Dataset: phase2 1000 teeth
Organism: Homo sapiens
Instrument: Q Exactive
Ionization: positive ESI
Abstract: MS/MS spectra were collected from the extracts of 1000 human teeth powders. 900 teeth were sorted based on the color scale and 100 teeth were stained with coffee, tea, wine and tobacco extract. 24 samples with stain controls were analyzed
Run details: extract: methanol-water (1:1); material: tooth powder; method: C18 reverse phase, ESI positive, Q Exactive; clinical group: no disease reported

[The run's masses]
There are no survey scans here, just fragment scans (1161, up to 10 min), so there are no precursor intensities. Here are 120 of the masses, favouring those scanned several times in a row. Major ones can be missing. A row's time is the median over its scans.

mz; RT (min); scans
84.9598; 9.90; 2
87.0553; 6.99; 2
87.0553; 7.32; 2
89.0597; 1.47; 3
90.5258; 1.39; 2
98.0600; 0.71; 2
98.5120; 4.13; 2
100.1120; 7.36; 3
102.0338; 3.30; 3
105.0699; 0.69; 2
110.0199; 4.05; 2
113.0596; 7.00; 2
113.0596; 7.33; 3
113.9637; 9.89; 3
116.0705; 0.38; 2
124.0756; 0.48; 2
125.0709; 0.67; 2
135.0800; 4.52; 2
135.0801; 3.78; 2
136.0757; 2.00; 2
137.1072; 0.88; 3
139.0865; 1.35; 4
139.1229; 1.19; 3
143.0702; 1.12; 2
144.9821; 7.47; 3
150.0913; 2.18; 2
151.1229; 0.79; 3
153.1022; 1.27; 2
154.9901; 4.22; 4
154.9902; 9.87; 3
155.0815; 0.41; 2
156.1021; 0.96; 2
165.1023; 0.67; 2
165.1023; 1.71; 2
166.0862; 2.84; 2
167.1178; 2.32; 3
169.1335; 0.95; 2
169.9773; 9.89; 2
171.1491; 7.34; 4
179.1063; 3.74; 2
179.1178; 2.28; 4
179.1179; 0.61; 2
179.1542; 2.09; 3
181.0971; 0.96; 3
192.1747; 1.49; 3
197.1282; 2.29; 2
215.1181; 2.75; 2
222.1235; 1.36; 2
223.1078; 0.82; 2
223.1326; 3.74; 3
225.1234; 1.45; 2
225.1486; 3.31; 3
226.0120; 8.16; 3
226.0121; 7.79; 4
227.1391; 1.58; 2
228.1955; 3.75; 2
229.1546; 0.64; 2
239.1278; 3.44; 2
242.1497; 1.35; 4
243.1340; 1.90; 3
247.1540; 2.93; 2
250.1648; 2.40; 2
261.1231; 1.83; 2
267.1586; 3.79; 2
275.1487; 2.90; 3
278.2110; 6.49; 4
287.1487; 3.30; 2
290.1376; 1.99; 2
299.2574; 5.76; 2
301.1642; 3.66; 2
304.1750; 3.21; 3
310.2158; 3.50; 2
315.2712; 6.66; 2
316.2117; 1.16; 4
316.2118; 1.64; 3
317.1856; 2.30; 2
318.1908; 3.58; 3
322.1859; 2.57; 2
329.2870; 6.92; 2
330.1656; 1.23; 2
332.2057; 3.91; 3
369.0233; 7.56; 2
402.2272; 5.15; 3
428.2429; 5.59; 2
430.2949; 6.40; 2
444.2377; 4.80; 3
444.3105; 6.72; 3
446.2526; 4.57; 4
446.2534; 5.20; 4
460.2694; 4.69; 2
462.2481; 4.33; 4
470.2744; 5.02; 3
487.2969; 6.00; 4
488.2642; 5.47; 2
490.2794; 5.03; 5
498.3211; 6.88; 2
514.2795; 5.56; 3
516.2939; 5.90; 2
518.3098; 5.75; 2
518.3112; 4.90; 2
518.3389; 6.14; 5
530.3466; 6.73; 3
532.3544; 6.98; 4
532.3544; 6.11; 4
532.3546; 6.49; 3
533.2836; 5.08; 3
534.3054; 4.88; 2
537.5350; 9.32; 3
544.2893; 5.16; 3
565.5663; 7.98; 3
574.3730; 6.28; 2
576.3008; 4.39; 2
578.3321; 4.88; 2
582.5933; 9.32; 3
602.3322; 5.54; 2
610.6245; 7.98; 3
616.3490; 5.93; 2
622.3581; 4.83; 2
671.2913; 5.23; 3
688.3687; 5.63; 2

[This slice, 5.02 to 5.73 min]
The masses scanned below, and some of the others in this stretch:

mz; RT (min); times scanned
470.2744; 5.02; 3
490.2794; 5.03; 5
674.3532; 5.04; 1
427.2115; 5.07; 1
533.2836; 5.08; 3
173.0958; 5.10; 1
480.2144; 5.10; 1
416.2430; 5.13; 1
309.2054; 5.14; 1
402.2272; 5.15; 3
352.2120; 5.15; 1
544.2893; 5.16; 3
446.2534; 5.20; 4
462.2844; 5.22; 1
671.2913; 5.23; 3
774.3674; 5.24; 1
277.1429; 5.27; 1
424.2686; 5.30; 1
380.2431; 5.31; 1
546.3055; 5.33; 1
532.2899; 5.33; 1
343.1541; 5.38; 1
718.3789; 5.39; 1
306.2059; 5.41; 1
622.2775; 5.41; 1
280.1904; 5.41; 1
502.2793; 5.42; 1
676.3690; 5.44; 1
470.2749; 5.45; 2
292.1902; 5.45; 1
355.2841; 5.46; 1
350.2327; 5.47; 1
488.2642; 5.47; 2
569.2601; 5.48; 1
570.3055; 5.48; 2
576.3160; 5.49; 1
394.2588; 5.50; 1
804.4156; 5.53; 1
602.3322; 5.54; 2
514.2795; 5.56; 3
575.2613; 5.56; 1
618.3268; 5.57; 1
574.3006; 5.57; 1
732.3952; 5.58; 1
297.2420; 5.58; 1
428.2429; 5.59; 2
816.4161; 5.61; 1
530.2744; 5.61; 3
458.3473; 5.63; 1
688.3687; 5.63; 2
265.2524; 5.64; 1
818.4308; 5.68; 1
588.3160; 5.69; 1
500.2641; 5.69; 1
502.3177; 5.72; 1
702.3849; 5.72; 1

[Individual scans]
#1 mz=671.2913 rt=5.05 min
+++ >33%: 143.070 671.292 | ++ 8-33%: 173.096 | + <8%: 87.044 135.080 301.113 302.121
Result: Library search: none. Candidate ion formulas, none certain: C32H47O15+, score 0.83. The first would be C32H46O15 as [M+H]+. Under C32H47O15+: assigned product ions: 301.113 C10H21O10+, 173.096 C12H13O+, 143.070 C7H11O3+, 135.080 C9H11O+, 87.044 C4H7O2+.

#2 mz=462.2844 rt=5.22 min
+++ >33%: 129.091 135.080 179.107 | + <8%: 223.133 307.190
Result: Best ion formula, uncertain: C26H40NO6+.
Peaks: 129.091: C7H13O2+; 135.080: C9H11O+; 179.107: C11H15O2+; 223.133: C13H19O3+; 307.190: C18H27O4+ loss of C8H13NO2

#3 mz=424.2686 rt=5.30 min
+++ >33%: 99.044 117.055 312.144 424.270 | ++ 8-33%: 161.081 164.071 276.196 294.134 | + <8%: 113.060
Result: The ion is C23H38NO6+.
Peaks: 99.044: C5H7O2+; 113.060: C6H9O2+; 117.055: C5H9O3+; 161.081: C7H13O4+; 164.071: C9H10NO2+; 276.196: C17H26NO2+ loss of C6H12O4; 294.134: C15H20NO5+ loss of C8H18O; 312.144: C15H22NO6+ loss of C8H16; 424.270: C23H38NO6+ (precursor)

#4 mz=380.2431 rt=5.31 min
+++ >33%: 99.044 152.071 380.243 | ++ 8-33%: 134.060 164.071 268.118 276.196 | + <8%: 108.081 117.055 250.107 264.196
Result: Likely formula C21H33NO5 ([M+H]+, ion C21H34NO5+). Likely class: Benzene and substituted derivatives.
Peaks: 99.044: C5H7O2+; 108.081: C7H10N+; 117.055: C5H9O3+; 134.060: C8H8NO+; 152.071: C8H10NO2+; 164.071: C9H10NO2+; 250.107: C13H16NO4+ loss of C8H18O; 264.196: C16H26NO2+ loss of C5H8O3; 268.118: C13H18NO5+ loss of C8H16; 276.196: C17H26NO2+ loss of C4H8O3; 380.243: C21H34NO5+ (precursor)

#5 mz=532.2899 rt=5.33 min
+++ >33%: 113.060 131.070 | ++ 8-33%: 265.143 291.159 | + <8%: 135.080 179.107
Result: Likely formula C29H38O8 ([M+NH4]+, ion C29H42NO8+).
Peaks: 113.060: C6H9O2+; 131.070: C6H11O3+; 135.080: C9H11O+; 179.107: C11H15O2+; 265.143: C15H21O4+; 291.159: C17H23O4+

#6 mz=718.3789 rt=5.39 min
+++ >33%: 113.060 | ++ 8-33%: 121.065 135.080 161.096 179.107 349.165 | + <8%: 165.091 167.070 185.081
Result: Best ion formula, uncertain: C38H56NO12+.
Peaks: 113.060: C6H9O2+; 121.065: C8H9O+; 135.080: C9H11O+; 161.096: C11H13O+; 165.091: C10H13O2+; 167.070: C9H11O3+; 179.107: C11H15O2+; 185.081: C9H13O4+; 349.165: C19H25O6+

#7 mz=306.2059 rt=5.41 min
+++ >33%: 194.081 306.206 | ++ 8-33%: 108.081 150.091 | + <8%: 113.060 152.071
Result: Likely formula C18H27NO3 ([M+H]+, ion C18H28NO3+). Likely class: Benzene and substituted derivatives.
Peaks: 108.081: C7H10N+ loss of C11H18O3; 113.060: C6H9O2+ loss of C12H19NO; 150.091: C9H12NO+ loss of C9H16O2; 152.071: C8H10NO2+ loss of C10H18O; 194.081: C10H12NO3+ loss of C8H16; 306.206: C18H28NO3+ (precursor)

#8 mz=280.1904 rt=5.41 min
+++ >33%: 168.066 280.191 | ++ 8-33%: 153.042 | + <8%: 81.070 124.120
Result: Likely formula C16H25NO3 ([M+H]+, ion C16H26NO3+).
Peaks: 81.070: C6H9+ loss of C10H17NO3; 153.042: C7H7NO3+•; 168.066: C8H10NO3+ loss of C8H16; 280.191: C16H26NO3+ (precursor)
Ranked candidates for C16H25NO3 [M+H]+: octyl 3-amino-4-methoxybenzoate, CCCCCCCCOC(=O)c1ccc(OC)c(N)c1 (0.12); octan-2-yl 3-amino-4-methoxybenzoate, CCCCCCC(C)OC(=O)c1ccc(OC)c(N)c1 (0.07); 2-ethylhexyl 3-amino-4-methoxybenzoate, CCCCC(CC)COC(=O)c1ccc(OC)c(N)c1 (0.04); other (0.77)

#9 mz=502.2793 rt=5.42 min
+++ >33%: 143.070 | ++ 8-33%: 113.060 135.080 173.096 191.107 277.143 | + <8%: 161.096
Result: Likely formula C28H36O7 ([M+NH4]+, ion C28H40NO7+).
Peaks: 113.060: C6H9O2+; 135.080: C9H11O+; 143.070: C7H11O3+; 161.096: C11H13O+; 173.096: C12H13O+; 191.107: C12H15O2+; 277.143: C16H21O4+

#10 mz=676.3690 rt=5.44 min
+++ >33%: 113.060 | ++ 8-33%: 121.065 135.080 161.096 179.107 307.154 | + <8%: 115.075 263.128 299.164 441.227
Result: Best ion formula, uncertain: C36H54NO11+.
Peaks: 113.060: C6H9O2+; 115.075: C6H11O2+; 121.065: C8H9O+; 135.080: C9H11O+; 161.096: C11H13O+; 179.107: C11H15O2+; 263.128: C15H19O4+; 299.164: C19H23O3+; 307.154: C17H23O5+; 441.227: C26H33O6+

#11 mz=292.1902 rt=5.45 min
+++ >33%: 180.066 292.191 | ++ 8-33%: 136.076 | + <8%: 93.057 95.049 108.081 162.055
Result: Likely formula C17H25NO3 ([M+H]+, ion C17H26NO3+). Likely class: Benzene and substituted derivatives.
Peaks: 95.049: C6H7O+ loss of C11H19NO2; 108.081: C7H10N+ loss of C10H16O3; 136.076: C8H10NO+ loss of C9H16O2; 162.055: C9H8NO2+ loss of C8H18O; 180.066: C9H10NO3+ loss of C8H16; 292.191: C17H26NO3+ (precursor)
Ranked candidates for C17H25NO3 [M+H]+: octyl 4-acetamidobenzoate, CCCCCCCCOC(=O)c1ccc(NC(C)=O)cc1 (in silico) (0.14); CCCCCCCCOC(=O)c1ccc(N(C)C=O)cc1 (in silico) (0.05); other (0.81)

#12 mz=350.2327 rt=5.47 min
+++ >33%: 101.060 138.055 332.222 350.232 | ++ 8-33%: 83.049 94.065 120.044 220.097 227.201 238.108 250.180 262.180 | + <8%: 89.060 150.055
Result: The ion is C20H32NO4+.
Peaks: 83.049: C5H7O+; 94.065: C6H8N+; 101.060: C5H9O2+; 120.044: C7H6NO+; 138.055: C7H8NO2+; 150.055: C8H8NO2+; 220.097: C12H14NO3+ loss of C8H18O; 227.201: C14H27O2+ loss of C6H5NO2; 238.108: C12H16NO4+ loss of C8H16; 250.180: C15H24NO2+ loss of C5H8O2; 262.180: C16H24NO2+ loss of C4H8O2; 332.222: C20H30NO3+ loss of H2O; 350.232: C20H32NO4+ (precursor)

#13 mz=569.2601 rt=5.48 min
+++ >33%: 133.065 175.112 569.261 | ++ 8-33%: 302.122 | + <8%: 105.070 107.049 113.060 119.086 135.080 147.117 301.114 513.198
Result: Tentatively CC1(C)CCc2ccc(CN3CCC(CC4CC4)(C(=O)NCc4cc(C(F)(F)F)cc(C(F)(F)F)c4)C3)cc2O1 or a related isomer (C30H34F6N2O2, [M+H]+).
Peaks: 105.070: C8H9+; 107.049: C7H7O+; 113.060: C6H9O2+; 133.065: C9H9O+; 135.080: C9H11O+; 147.117: C11H15+; 513.198: C26H27F6N2O2+ loss of C4H8; 569.261: C30H35F6N2O2+ (precursor)

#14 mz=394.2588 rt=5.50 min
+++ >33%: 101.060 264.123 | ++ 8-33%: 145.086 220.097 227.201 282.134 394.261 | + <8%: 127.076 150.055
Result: The ion is C22H36NO5+. Likely class: Benzene and substituted derivatives.
Peaks: 101.060: C5H9O2+; 127.076: C7H11O2+; 145.086: C7H13O3+; 150.055: C8H8NO2+; 220.097: C12H14NO3+ loss of C10H22O2; 227.201: C14H27O2+ loss of C8H9NO3; 264.123: C14H18NO4+ loss of C8H18O; 282.134: C14H20NO5+ loss of C8H16; 394.261: C22H36NO5+ (precursor)

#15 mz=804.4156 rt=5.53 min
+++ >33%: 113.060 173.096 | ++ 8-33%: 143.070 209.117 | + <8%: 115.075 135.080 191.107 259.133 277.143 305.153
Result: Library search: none. No confident formula. Low-mass fragments fit 143.070 C7H11O3+, 135.080 C9H11O+, 115.075 C6H11O2+, 113.060 C6H9O2+.

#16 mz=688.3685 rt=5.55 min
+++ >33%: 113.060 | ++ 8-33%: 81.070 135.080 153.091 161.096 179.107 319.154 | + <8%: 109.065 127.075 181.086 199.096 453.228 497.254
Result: Best ion formula, uncertain: C35H55NNaO11+. Another ion of the same compound would help confirm this.
Peaks: 81.070: C6H9+; 109.065: C7H9O+; 113.060: C6H9O2+; 127.075: C7H11O2+; 135.080: C9H11O+; 153.091: C9H13O2+; 161.096: C11H13O+; 179.107: C11H15O2+; 181.086: C10H13O3+; 199.096: C10H15O4+; 319.154: C18H23O5+

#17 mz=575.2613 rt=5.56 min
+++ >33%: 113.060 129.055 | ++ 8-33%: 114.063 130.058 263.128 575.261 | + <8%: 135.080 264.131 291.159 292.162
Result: Likely formula C32H40O8 ([M+Na]+, ion C32H40NaO8+). Likely class: Benzene and substituted derivatives. Another ion of the same compound would help confirm this.
Peaks: 113.060: C6H9O2+; 129.055: C6H9O3+; 135.080: C9H11O+; 263.128: C15H19O4+; 291.159: C17H23O4+; 575.261: C32H40NaO8+ (precursor)

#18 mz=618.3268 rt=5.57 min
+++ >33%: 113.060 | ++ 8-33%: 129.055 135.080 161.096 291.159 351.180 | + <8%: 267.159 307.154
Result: Tentatively C=C(C)C(=O)OCCOCC(O)COc1ccc(C(C)(C)c2ccc(OCC(O)COCCOC(=O)C(=C)C)cc2)cc1 or a related isomer (C33H44O10, [M+NH4]+). Likely class: Benzene and substituted derivatives.
Peaks: 113.060: C6H9O2+; 129.055: C6H9O3+; 135.080: C9H11O+; 161.096: C11H13O+; 267.159: C15H23O4+; 291.159: C17H23O4+; 307.154: C17H23O5+; 351.180: C19H27O6+

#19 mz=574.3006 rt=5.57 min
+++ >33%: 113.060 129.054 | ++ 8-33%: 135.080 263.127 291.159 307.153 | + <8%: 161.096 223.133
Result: Tentatively C=C(C)C(=O)OCCOCCOc1ccc(C(C)(C)c2ccc(OCCOOCCOC(=O)C(=C)C)cc2)cc1 or a related isomer (C31H40O9, [M+NH4]+). Likely class: Benzene and substituted derivatives.
Peaks: 113.060: C6H9O2+; 129.054: C6H9O3+; 135.080: C9H11O+; 161.096: C11H13O+; 223.133: C13H19O3+; 263.127: C15H19O4+; 291.159: C17H23O4+; 307.153: C17H23O5+
Ranked candidates for C31H40O9 [M+NH4]+: C=C(C)C(=O)OCCOCCOc1ccc(C(C)(C)c2ccc(OCCOOCCOC(=O)C(=C)C)cc2)cc1 (0.19); C=C(C)C(=O)OCCOCCOc1ccc(C(C)(C)c2ccc(OCCOCCOC(=O)C(=C)CO)cc2)cc1 (in silico) (0.03); other (0.78)

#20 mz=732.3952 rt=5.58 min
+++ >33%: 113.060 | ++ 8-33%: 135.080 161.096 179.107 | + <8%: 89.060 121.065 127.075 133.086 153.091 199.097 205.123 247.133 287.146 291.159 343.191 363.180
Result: Likely formula C39H54O12 ([M+NH4]+, ion C39H58NO12+).
Peaks: 89.060: C4H9O2+; 113.060: C6H9O2+; 121.065: C8H9O+; 127.075: C7H11O2+; 133.086: C6H13O3+; 135.080: C9H11O+; 153.091: C9H13O2+; 161.096: C11H13O+; 179.107: C11H15O2+; 199.097: C10H15O4+; 205.123: C13H17O2+; 247.133: C15H19O3+; 291.159: C17H23O4+; 343.191: C21H27O4+; 363.180: C20H27O6+

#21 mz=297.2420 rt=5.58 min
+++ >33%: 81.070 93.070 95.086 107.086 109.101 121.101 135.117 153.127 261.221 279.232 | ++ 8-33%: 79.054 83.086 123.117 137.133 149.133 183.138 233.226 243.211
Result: Probably FA 18:2;O, C18H32O3, as [M+H]+.
Peaks: 79.054: C6H7+; 81.070: C6H9+; 83.086: C6H11+; 93.070: C7H9+; 95.086: C7H11+; 107.086: C8H11+ loss of C10H22O3; 109.101: C8H13+ loss of C10H20O3; 121.101: C9H13+ loss of C9H20O3; 123.117: C9H15+ loss of C9H18O3; 135.117: C10H15+ loss of C8H18O3; 137.133: C10H17+ loss of C8H16O3; 149.133: C11H17+ loss of C7H16O3; 153.127: C10H17O+ loss of C8H16O2; 183.138: C11H19O2+ loss of C7H14O; 233.226: C17H29+ loss of CH2O2 + H2O; 243.211: C18H27+ loss of 3 H2O; 261.221: C18H29O+ loss of 2 H2O; 279.232: C18H31O2+ loss of H2O

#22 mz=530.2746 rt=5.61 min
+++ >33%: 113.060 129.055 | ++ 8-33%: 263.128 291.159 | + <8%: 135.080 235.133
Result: Likely formula C29H36O8 ([M+NH4]+, ion C29H40NO8+). Likely class: Benzene and substituted derivatives.
Peaks: 113.060: C6H9O2+; 129.055: C6H9O3+; 135.080: C9H11O+; 235.133: C14H19O3+; 263.128: C15H19O4+; 291.159: C17H23O4+

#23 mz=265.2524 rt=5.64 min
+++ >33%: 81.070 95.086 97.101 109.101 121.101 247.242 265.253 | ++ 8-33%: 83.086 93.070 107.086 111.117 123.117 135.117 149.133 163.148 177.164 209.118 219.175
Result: The ion is C18H33O+. Likely class: Fatty Acyls.
Peaks: 81.070: C6H9+ loss of C12H24O; 83.086: C6H11+ loss of C12H22O; 93.070: C7H9+ loss of C11H24O; 95.086: C7H11+ loss of C11H22O; 97.101: C7H13+ loss of C11H20O; 107.086: C8H11+ loss of C10H22O; 109.101: C8H13+ loss of C10H20O; 111.117: C8H15+ loss of C10H18O; 121.101: C9H13+ loss of C9H20O; 123.117: C9H15+ loss of C9H18O; 135.117: C10H15+ loss of C8H18O; 149.133: C11H17+ loss of C7H16O; 163.148: C12H19+ loss of C6H14O; 177.164: C13H21+ loss of C5H12O; 247.242: C18H31+ loss of H2O; 265.253: C18H33O+ (precursor)

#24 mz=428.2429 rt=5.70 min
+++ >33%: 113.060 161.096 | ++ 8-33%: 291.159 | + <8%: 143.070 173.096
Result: The ion is C25H34NO5+. Likely class: Benzene and substituted derivatives.
Peaks: 113.060: C6H9O2+; 143.070: C7H11O3+; 161.096: C11H13O+; 173.096: C12H13O+; 291.159: C17H23O4+ loss of C8H11NO

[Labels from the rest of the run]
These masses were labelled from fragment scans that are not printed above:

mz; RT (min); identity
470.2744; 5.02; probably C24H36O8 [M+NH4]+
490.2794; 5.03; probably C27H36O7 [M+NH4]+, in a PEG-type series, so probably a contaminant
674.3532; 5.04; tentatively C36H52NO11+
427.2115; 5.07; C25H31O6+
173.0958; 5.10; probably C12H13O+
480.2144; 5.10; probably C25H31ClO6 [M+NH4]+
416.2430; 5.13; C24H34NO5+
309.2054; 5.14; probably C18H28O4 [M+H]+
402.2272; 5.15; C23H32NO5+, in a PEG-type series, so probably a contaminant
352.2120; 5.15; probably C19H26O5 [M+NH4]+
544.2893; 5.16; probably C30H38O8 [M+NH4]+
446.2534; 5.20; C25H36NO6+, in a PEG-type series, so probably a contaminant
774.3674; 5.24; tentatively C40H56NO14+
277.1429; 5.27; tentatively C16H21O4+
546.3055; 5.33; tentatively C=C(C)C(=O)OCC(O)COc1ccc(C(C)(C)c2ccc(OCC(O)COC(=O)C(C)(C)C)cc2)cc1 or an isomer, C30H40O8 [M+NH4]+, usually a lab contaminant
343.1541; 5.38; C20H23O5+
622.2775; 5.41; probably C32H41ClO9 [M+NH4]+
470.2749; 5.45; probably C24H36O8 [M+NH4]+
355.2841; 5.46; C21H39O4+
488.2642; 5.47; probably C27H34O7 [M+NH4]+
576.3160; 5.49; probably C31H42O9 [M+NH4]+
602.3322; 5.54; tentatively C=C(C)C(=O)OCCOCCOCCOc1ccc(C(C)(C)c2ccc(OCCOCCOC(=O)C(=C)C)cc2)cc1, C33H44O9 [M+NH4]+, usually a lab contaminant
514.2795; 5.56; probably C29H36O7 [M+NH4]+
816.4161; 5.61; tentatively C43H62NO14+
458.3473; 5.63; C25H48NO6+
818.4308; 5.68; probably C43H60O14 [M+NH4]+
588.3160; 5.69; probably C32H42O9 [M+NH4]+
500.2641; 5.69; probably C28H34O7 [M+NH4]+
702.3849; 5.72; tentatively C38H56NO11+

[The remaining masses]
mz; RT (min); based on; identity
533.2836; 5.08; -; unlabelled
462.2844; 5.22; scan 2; tentatively C26H40NO6+
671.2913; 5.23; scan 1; unlabelled
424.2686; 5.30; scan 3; C23H38NO6+
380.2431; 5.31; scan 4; probably C21H33NO5 [M+H]+
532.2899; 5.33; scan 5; probably C29H38O8 [M+NH4]+
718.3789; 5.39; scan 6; tentatively C38H56NO12+
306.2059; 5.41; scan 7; probably C18H27NO3 [M+H]+
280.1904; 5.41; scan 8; probably C16H25NO3 [M+H]+
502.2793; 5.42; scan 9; probably C28H36O7 [M+NH4]+
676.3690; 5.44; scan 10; tentatively C36H54NO11+
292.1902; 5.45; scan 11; probably C17H25NO3 [M+H]+
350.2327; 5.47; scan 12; C20H32NO4+
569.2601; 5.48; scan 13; tentatively CC1(C)CCc2ccc(CN3CCC(CC4CC4)(C(=O)NCc4cc(C(F)(F)F)cc(C(F)(F)F)c4)C3)cc2O1 or an isomer, C30H34F6N2O2 [M+H]+
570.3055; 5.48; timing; probably [M+NH4]+ of the molecule that gives 575.2613 (C32H40O8)
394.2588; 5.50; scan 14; C22H36NO5+
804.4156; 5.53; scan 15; unlabelled
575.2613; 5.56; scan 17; probably C32H40O8 [M+Na]+
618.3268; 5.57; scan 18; tentatively C=C(C)C(=O)OCCOCC(O)COc1ccc(C(C)(C)c2ccc(OCC(O)COCCOC(=O)C(=C)C)cc2)cc1 or an isomer, C33H44O10 [M+NH4]+
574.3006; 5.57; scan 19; tentatively C=C(C)C(=O)OCCOCCOc1ccc(C(C)(C)c2ccc(OCCOOCCOC(=O)C(=C)C)cc2)cc1 or an isomer, C31H40O9 [M+NH4]+
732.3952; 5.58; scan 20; probably C39H54O12 [M+NH4]+
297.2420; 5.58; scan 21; likely FA 18:2;O, C18H32O3 [M+H]+
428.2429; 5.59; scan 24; C25H34NO5+
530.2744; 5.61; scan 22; probably C29H36O8 [M+NH4]+
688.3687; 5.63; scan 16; tentatively C35H55NNaO11+
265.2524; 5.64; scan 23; C18H33O+
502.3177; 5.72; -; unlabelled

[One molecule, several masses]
- At 5.56 min, 2 masses probably come from one molecule, C32H40O8: 575.2613 [M+Na]+ and 570.3055 [M+NH4]+.